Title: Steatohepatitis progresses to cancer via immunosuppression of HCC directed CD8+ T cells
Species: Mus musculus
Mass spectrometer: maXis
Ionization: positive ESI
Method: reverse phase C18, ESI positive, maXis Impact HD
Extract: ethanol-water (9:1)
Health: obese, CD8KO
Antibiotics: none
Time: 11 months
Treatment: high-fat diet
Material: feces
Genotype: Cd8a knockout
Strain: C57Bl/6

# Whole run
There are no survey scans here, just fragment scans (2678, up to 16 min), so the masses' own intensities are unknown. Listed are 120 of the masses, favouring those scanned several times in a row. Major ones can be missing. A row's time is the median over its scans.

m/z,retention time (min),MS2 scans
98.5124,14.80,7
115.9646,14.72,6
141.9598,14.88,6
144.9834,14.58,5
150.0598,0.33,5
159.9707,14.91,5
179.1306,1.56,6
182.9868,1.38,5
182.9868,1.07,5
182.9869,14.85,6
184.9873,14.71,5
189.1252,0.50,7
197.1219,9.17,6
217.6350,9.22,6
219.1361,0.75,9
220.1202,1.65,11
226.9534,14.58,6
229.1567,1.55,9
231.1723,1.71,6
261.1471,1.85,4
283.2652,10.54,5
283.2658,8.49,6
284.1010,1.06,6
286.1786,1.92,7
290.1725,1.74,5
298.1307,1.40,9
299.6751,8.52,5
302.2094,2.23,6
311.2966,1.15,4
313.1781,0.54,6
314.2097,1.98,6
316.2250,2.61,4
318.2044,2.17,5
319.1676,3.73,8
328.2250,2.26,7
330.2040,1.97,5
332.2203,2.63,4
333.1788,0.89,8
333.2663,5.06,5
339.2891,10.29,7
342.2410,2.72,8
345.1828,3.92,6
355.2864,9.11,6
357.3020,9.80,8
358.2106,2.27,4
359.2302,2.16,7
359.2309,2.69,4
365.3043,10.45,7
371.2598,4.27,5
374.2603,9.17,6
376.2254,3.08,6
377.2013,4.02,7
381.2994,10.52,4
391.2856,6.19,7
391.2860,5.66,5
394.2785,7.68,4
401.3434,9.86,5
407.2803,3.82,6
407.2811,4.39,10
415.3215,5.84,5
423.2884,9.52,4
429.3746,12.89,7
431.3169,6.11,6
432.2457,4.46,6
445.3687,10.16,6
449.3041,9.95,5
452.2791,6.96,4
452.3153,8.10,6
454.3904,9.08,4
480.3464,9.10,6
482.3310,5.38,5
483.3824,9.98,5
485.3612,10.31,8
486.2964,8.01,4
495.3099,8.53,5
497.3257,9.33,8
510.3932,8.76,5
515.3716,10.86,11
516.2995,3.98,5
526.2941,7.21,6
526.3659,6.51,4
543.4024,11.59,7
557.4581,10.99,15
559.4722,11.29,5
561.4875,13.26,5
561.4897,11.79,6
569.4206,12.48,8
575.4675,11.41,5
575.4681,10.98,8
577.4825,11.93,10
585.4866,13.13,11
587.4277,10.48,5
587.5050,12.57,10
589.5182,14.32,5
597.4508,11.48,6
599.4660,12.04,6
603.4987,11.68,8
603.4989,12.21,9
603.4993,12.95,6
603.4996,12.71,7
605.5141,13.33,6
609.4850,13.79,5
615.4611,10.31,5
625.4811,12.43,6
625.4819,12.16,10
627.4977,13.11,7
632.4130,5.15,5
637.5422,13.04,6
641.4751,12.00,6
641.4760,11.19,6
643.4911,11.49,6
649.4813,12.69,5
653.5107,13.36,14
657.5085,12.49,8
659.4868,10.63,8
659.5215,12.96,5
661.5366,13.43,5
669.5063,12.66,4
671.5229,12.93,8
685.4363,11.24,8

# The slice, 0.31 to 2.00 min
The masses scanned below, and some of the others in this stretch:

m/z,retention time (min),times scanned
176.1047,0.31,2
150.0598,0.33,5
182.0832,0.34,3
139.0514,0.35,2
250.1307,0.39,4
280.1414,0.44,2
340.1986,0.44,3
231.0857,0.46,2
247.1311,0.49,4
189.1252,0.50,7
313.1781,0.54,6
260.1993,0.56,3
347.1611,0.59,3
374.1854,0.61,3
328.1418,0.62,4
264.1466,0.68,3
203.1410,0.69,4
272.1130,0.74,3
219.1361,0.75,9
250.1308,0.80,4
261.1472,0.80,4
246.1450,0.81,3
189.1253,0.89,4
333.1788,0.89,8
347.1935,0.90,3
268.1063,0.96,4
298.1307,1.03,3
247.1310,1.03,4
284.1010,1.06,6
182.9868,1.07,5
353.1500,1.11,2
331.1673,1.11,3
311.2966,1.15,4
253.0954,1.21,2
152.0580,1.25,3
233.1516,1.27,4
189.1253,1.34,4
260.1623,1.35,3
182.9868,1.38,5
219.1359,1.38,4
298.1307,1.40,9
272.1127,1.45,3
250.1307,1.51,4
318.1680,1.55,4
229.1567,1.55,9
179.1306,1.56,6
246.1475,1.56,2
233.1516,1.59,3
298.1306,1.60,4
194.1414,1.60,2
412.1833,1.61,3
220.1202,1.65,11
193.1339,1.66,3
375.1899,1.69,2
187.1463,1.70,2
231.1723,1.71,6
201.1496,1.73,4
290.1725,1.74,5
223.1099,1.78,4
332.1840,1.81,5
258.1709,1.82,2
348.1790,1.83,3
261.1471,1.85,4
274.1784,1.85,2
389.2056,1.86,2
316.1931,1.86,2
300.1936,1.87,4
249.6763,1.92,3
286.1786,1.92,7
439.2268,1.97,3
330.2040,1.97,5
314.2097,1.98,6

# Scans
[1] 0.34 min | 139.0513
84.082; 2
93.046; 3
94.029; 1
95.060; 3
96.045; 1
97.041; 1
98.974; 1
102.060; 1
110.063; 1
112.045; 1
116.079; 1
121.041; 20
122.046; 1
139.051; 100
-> [M+H]+ of Urocanic acid (C6H6N2O2); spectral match. c1[nH]cnc1C=CC(=O)O Stereochemistry is not determined.
Peaks: 139.051 = precursor | 121.041 = C6H5N2O+ | 97.041 = C4H5N2O+ | 95.060 = C5H7N2+ | 93.046 = C5H5N2+

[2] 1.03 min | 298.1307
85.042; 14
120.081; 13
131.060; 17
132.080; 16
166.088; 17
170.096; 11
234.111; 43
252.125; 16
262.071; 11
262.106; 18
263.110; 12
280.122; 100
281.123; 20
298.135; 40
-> Likely formula C14H19NO6 ([M+H]+, ion C14H20NO6+). This scan alone may not settle the call.
Peaks: 280.122 = C14H18NO5+ | 252.125 = C13H18NO4+ | 166.088 = C9H12NO2+ | 132.080 = C9H10N+ | 120.081 = C8H10N+

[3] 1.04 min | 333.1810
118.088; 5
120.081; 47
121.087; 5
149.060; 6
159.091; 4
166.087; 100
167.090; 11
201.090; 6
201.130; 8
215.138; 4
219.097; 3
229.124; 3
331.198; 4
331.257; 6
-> Likely formula C18H24N2O4 ([M+H]+, ion C18H25N2O4+). This scan alone may not settle the call.
Peaks: 201.130 = C14H17O+ | 166.087 = C9H12NO2+ | 159.091 = C10H11N2+ | 149.060 = C9H9O2+ | 120.081 = C8H10N+ | 118.088 = C5H12NO2+

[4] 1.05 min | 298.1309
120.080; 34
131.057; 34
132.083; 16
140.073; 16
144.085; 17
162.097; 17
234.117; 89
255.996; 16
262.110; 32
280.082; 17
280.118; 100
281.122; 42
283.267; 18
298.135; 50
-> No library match. Formula: undetermined. Losses from the precursor: 2 H2O to 262.110, CH2O2 + H2O to 234.117. Low-mass fragments fit 140.073 C7H10NO2+.

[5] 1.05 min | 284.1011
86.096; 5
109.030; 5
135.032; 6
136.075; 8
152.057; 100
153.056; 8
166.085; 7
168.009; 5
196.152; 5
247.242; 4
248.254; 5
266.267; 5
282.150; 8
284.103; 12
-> Likely formula C10H13N5O5 ([M+H]+, ion C10H14N5O5+).
Peaks: 284.103 = precursor | 152.057 = C5H6N5O+ | 109.030 = C6H5O2+

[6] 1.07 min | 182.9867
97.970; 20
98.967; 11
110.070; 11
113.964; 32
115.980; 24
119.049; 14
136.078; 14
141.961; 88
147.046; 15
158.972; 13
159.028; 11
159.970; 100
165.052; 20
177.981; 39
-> Likely inorganic or metal-containing ion.

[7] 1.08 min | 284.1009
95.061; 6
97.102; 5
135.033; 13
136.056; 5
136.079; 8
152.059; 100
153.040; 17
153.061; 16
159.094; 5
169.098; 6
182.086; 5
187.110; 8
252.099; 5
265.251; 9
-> Likely formula C10H13N5O5 ([M+H]+, ion C10H14N5O5+). Likely class: Purine nucleosides.
Ranked candidates for C10H13N5O5 [M+H]+: Guanosine, Nc1nc2c(ncn2C2OC(CO)C(O)C2O)c(=O)[nH]1 0.12 | Nc1c2ncn(C3OC(CO)C(O)C3O)c2nc[n+]1[O-] 0.04 | 7-beta-Ribofuranosylguanine, Nc1nc2ncn(C3OC(CO)C(O)C3O)c2c(=O)[nH]1 0.04 | other 0.80
Peaks: 169.098 = C8H13N2O2+ | 97.102 = C7H13+ | 95.061 = C5H7N2+

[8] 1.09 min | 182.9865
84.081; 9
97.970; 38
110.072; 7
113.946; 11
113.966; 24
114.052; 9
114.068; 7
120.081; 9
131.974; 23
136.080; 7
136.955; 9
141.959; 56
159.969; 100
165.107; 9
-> Likely inorganic or metal-containing ion.

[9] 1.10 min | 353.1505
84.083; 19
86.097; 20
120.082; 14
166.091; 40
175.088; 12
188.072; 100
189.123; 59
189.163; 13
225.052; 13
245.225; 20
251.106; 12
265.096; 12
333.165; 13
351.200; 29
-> Best ion formula, uncertain: C18H22N2NaO4+. This ion alone may not settle the call.
Peaks: 225.052 = C12H10NaO3+ | 189.123 = C8H17N2O3+ | 188.072 = C11H10NO2+ | 175.088 = C10H11N2O+ | 120.082 = C8H10N+ | 86.097 = C5H12N+

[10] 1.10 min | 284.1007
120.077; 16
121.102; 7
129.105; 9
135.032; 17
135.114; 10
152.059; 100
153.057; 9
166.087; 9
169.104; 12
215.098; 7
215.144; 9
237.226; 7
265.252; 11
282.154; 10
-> Likely formula C10H13N5O5 ([M+H]+, ion C10H14N5O5+).
Peaks: 135.032 = C5H3N4O+ | 120.077 = C3H10N3O2+

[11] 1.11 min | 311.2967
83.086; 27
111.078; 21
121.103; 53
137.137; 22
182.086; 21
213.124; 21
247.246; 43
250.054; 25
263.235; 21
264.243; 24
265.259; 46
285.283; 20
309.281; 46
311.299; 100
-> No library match. Formula: undetermined. Low-mass fragments fit 83.086 C6H11+.

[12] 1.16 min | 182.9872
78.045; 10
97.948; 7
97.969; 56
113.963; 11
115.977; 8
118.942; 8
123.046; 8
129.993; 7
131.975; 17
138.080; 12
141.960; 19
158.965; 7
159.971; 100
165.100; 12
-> Likely inorganic or metal-containing ion.

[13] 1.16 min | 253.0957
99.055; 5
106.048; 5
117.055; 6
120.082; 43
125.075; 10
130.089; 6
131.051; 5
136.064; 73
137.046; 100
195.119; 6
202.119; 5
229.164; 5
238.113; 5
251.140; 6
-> Likely formula C10H12N4O4 ([M+H]+, ion C10H13N4O4+). This scan alone may not settle the call.
Ranked candidates for C10H12N4O4 [M+H]+: Deoxyinosine, O=c1[nH]cnc2c1ncn2C1CC(O)C(CO)O1 0.11 | other 0.89
Peaks: 137.046 = C5H5N4O+ | 120.082 = C8H10N+ | 117.055 = C5H9O3+ | 99.055 = C4H7N2O+

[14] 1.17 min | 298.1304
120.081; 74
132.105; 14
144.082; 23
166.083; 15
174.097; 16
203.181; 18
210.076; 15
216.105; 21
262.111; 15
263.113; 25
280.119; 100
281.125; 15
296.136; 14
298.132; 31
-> Best ion formula, uncertain: C14H20NO6+.
Peaks: 298.132 = precursor | 280.119 = C14H18NO5+ | 210.076 = C10H12NO4+ | 144.082 = C10H10N+ | 120.081 = C8H10N+

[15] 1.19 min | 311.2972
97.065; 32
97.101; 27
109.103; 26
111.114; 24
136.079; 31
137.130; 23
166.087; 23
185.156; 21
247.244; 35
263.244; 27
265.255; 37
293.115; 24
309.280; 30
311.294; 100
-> Best ion formula, uncertain: C20H39O2+.

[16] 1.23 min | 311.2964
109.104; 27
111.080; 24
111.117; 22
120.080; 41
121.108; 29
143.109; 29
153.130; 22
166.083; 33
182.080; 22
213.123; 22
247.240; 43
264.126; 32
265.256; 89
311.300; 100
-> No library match. Formula: undetermined. Losses from the precursor: C2H6O to 265.256. Low-mass fragments fit 111.117 C8H15+.

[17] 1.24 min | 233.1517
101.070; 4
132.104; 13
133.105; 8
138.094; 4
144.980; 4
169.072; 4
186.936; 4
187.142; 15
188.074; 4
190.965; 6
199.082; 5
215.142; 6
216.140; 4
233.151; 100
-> Ion formula C10H21N2O4+; adduct and structure open. This scan alone may not settle the call.

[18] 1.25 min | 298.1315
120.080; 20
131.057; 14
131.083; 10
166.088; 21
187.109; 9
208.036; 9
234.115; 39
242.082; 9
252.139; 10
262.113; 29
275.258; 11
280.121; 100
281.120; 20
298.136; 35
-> Likely formula C14H19NO6 ([M+H]+, ion C14H20NO6+). This scan alone may not settle the call.
Peaks: 280.121 = C14H18NO5+ | 234.115 = C13H16NO3+ | 166.088 = C9H12NO2+ | 120.080 = C8H10N+

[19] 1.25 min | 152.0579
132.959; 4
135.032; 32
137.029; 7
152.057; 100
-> Ion formula C5H6N5O+; adduct and structure open. This scan alone may not settle the call.
Peaks: 152.057 = precursor | 135.032 = C5H3N4O+

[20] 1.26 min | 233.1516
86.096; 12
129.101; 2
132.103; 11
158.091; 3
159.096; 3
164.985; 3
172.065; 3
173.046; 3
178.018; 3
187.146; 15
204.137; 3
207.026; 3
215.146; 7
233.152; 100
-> Best ion formula, uncertain: C10H21N2O4+.

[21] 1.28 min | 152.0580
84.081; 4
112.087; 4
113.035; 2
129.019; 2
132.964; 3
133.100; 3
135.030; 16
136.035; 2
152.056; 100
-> Ion formula C5H6N5O+; adduct and structure open. This scan alone may not settle the call.
Peaks: 152.056 = precursor | 135.030 = C5H3N4O+

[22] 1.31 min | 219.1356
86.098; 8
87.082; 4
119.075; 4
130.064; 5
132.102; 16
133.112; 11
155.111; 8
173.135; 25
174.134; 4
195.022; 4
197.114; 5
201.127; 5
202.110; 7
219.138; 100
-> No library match. Formula: undetermined. Losses from the precursor: NH3 to 202.110. Low-mass fragments fit 87.082 C5H11O+, 86.098 C5H12N+. Commonly read as 86.098 (leucine or isoleucine immonium), though other structures fit.

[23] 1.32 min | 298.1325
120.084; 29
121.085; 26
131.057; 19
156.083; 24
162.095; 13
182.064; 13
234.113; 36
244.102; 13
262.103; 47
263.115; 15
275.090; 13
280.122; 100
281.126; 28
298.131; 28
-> Best ion formula, uncertain: C14H20NO6+. This scan alone may not settle the call.
Peaks: 298.131 = precursor | 280.122 = C14H18NO5+ | 234.113 = C13H16NO3+ | 156.083 = C11H10N+ | 121.085 = C5H13O3+

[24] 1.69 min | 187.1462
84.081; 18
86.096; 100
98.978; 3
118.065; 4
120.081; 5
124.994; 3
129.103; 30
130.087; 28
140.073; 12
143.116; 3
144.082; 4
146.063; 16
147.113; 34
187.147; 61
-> Ion formula C9H19N2O2+; adduct and structure open.
Peaks: 187.147 = precursor | 147.113 = C6H15N2O2+ | 130.087 = C6H12NO2+ | 129.103 = C6H13N2O+ | 120.081 = C8H10N+ | 86.096 = C5H12N+ | 84.081 = C5H10N+

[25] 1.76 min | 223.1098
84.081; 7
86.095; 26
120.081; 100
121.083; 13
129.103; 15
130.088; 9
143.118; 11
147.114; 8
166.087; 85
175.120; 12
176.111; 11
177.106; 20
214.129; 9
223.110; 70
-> Glycyl-phenylalanine, NCC(=O)NC(Cc1ccccc1)C(=O)O or a close isomer (C11H14N2O3, [M+H]+).
Peaks: 223.110 = precursor | 166.087 = C9H12NO2+ | 130.088 = C6H12NO2+ | 120.081 = C8H10N+ | 84.081 = C5H10N+

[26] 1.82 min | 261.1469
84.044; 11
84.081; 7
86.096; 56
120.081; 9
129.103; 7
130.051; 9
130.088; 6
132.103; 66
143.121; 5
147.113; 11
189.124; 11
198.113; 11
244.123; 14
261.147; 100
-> [M+H]+ of C11H20N2O5. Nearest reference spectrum gamma-Glutamylleucine, O=C(O)C(CC(C)C)N=C(O)CCC(N)C(=O)O; the fit is partial, so an isomer is as likely. Class: Organic acids and derivatives / Carboxylic acids and derivatives.
Peaks: 261.147 = precursor | 198.113 = C10H16NO3+ | 132.103 = C6H14NO2+ | 130.051 = C5H8NO3+ | 86.096 = C5H12N+ | 84.044 = C4H6NO+

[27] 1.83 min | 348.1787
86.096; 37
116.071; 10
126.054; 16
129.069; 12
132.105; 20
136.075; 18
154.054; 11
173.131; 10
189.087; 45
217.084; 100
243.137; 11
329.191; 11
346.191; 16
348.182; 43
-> Likely formula C14H25N3O7 ([M+H]+, ion C14H26N3O7+).
Peaks: 348.182 = precursor | 243.137 = C11H19N2O4+ | 217.084 = C8H13N2O5+ | 189.087 = C7H13N2O4+ | 173.131 = C8H17N2O2+ | 126.054 = C6H8NO2+ | 116.071 = C5H10NO2+ | 86.096 = C5H12N+

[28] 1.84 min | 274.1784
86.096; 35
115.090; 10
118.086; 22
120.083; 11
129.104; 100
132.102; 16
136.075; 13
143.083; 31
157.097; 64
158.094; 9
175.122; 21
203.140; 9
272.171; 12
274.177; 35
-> Likely formula C12H23N3O4 ([M+H]+, ion C12H24N3O4+).
Peaks: 203.140 = C9H19N2O3+ | 158.094 = C6H12N3O2+ | 157.097 = C7H13N2O2+ | 143.083 = C6H11N2O2+ | 136.075 = C8H10NO+ | 132.102 = C6H14NO2+ | 129.104 = C6H13N2O+ | 118.086 = C5H12NO2+ | 86.096 = C5H12N+

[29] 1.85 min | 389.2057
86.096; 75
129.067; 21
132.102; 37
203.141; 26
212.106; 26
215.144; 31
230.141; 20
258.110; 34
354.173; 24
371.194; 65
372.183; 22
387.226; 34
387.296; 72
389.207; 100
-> Likely formula C16H28N4O7 ([M+H]+, ion C16H29N4O7+).
Peaks: 389.207 = precursor | 371.194 = C16H27N4O6+ | 258.110 = C10H16N3O5+ | 230.141 = C11H20NO4+ | 203.141 = C9H19N2O3+ | 132.102 = C6H14NO2+ | 129.067 = C5H9N2O2+ | 86.096 = C5H12N+

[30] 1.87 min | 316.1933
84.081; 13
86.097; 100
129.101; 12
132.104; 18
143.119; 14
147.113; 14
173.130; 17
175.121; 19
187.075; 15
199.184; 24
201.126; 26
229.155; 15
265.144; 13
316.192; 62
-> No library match. Formula candidates: C19H26NO3+, score 0.18. Low-mass fragments fit 86.097 C5H12N+, 84.081 C5H10N+. Commonly read as 86.097 (leucine or isoleucine immonium), though other structures fit.

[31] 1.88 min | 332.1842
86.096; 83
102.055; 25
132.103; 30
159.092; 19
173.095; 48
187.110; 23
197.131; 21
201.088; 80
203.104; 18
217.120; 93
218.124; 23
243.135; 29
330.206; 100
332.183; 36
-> Likely formula C14H25N3O6 ([M+H]+, ion C14H26N3O6+).
Ranked candidates for C14H25N3O6 [M+H]+: Glu-Ala-Leu, CC(C)CC(NC(=O)C(C)NC(=O)C(N)CCC(=O)O)C(=O)O 0.07 | Glu-Ala-Ile, CCC(C)C(NC(=O)C(C)NC(=O)C(N)CCC(=O)O)C(=O)O 0.04 | other 0.89
Peaks: 332.183 = precursor | 243.135 = C11H19N2O4+ | 217.120 = C9H17N2O4+ | 203.104 = C8H15N2O4+ | 201.088 = C8H13N2O4+ | 197.131 = C10H17N2O2+ | 187.110 = C8H15N2O3+ | 173.095 = C7H13N2O3+ | 159.092 = C10H11N2+ | 132.103 = C6H14NO2+ | 102.055 = C4H8NO2+ | 86.096 = C5H12N+

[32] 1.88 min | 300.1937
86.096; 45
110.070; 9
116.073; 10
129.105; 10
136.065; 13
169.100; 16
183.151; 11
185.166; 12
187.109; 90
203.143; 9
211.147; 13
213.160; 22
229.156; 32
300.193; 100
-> Likely formula C14H25N3O4 ([M+H]+, ion C14H26N3O4+).
Peaks: 300.193 = precursor | 229.156 = C11H21N2O3+ | 213.160 = C11H21N2O2+ | 211.147 = C11H19N2O2+ | 187.109 = C8H15N2O3+ | 185.166 = C10H21N2O+ | 183.151 = C10H19N2O+ | 86.096 = C5H12N+

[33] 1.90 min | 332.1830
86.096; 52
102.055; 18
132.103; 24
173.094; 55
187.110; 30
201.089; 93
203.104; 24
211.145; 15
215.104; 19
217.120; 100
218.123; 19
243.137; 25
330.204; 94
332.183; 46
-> Likely formula C14H25N3O6 ([M+H]+, ion C14H26N3O6+).
Ranked candidates for C14H25N3O6 [M+H]+: Glu-Ala-Leu, CC(C)CC(NC(=O)C(C)NC(=O)C(N)CCC(=O)O)C(=O)O 0.07 | Glu-Ala-Ile, CCC(C)C(NC(=O)C(C)NC(=O)C(N)CCC(=O)O)C(=O)O 0.04 | other 0.89
Peaks: 332.183 = precursor | 243.137 = C11H19N2O4+ | 217.120 = C9H17N2O4+ | 215.104 = C9H15N2O4+ | 211.145 = C11H19N2O2+ | 203.104 = C8H15N2O4+ | 201.089 = C8H13N2O4+ | 187.110 = C8H15N2O3+ | 173.094 = C7H13N2O3+ | 132.103 = C6H14NO2+ | 102.055 = C4H8NO2+ | 86.096 = C5H12N+

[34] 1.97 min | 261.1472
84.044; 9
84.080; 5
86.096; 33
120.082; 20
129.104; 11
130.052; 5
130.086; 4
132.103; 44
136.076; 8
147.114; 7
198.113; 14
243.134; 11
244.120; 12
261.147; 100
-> Tentatively gamma-Glutamylleucine, CC(C)CC(NC(=O)CCC(N)C(=O)O)C(=O)O or a related isomer (C11H20N2O5, [M+H]+).
Peaks: 261.147 = precursor | 244.120 = C11H18NO5+ | 243.134 = C11H19N2O4+ | 198.113 = C10H16NO3+ | 147.114 = C6H15N2O2+ | 136.076 = C8H10NO+ | 132.103 = C6H14NO2+ | 130.086 = C6H12NO2+ | 130.052 = C5H8NO3+ | 129.104 = C6H13N2O+ | 120.082 = C8H10N+ | 86.096 = C5H12N+ | 84.080 = C5H10N+ | 84.044 = C4H6NO+

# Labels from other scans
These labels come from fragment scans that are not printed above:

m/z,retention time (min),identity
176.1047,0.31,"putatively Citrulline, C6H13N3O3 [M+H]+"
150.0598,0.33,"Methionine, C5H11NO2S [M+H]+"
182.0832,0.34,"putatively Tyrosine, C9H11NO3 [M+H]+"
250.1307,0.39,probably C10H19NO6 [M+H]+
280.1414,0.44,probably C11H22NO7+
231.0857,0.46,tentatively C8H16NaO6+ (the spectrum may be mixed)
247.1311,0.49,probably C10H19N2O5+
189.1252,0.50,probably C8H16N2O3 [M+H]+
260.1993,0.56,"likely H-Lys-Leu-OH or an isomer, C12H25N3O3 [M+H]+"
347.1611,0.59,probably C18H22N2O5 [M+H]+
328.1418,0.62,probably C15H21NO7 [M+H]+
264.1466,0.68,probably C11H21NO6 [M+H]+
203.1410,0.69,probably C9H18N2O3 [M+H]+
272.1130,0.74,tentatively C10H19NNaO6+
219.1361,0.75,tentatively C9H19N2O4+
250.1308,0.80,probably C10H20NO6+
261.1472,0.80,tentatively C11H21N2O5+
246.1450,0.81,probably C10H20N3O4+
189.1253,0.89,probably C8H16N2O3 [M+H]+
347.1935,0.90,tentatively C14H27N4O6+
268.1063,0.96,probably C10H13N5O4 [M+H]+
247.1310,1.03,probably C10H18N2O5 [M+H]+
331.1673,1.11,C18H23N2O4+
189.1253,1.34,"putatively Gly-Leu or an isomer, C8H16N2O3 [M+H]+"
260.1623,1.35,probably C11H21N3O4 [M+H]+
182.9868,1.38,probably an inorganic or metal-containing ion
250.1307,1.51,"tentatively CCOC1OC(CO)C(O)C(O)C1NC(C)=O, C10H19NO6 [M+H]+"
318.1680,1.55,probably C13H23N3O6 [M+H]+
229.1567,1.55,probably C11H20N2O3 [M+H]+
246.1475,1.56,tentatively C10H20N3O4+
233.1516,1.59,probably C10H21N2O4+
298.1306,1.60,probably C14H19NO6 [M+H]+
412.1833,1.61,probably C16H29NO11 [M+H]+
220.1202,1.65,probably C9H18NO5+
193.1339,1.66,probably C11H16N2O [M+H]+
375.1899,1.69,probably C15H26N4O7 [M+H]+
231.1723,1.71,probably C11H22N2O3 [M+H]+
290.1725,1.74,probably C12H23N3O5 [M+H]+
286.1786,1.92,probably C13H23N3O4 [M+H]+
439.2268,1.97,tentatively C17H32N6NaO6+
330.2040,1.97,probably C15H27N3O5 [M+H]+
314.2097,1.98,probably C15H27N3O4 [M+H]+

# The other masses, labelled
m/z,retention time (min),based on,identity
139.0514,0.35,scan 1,"putatively Urocanic acid, C6H6N2O2 [M+H]+"
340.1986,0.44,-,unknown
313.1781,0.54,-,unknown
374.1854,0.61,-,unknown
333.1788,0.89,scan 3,probably C18H24N2O4 [M+H]+
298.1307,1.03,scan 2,probably C14H19NO6 [M+H]+
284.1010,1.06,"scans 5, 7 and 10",probably C10H13N5O5 [M+H]+
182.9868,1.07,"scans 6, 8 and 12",probably an inorganic or metal-containing ion
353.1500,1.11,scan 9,tentatively C18H22N2NaO4+
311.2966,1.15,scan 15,tentatively C20H39O2+
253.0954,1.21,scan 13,probably C10H12N4O4 [M+H]+
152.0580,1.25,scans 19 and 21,probably C5H6N5O+
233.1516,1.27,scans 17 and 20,probably C10H21N2O4+
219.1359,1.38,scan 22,unknown
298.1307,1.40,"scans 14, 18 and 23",probably C14H19NO6 [M+H]+
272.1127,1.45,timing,probably [M+Na]+ of the molecule that gives 250.1307 (tentatively CCOC1OC(CO)C(O)C(O)C1NC(C)=O)
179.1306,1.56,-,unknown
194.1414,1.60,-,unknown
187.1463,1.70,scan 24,C9H19N2O2+
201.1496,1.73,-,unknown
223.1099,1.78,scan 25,"Glycyl-phenylalanine or an isomer, C11H14N2O3 [M+H]+"
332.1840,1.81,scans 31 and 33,probably C14H25N3O6 [M+H]+
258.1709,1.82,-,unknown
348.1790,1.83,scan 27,probably C14H25N3O7 [M+H]+
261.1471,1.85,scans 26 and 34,"tentatively gamma-Glutamylleucine or an isomer, C11H20N2O5 [M+H]+"
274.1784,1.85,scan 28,probably C12H23N3O4 [M+H]+
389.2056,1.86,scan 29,probably C16H28N4O7 [M+H]+
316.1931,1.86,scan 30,unknown
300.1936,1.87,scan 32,probably C14H25N3O4 [M+H]+
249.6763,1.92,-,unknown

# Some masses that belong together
- At 1.51 min, 2 masses probably come from one molecule, tentatively CCOC1OC(CO)C(O)C(O)C1NC(C)=O (C10H19NO6): 250.1307 [M+H]+ and 272.1127 [M+Na]+.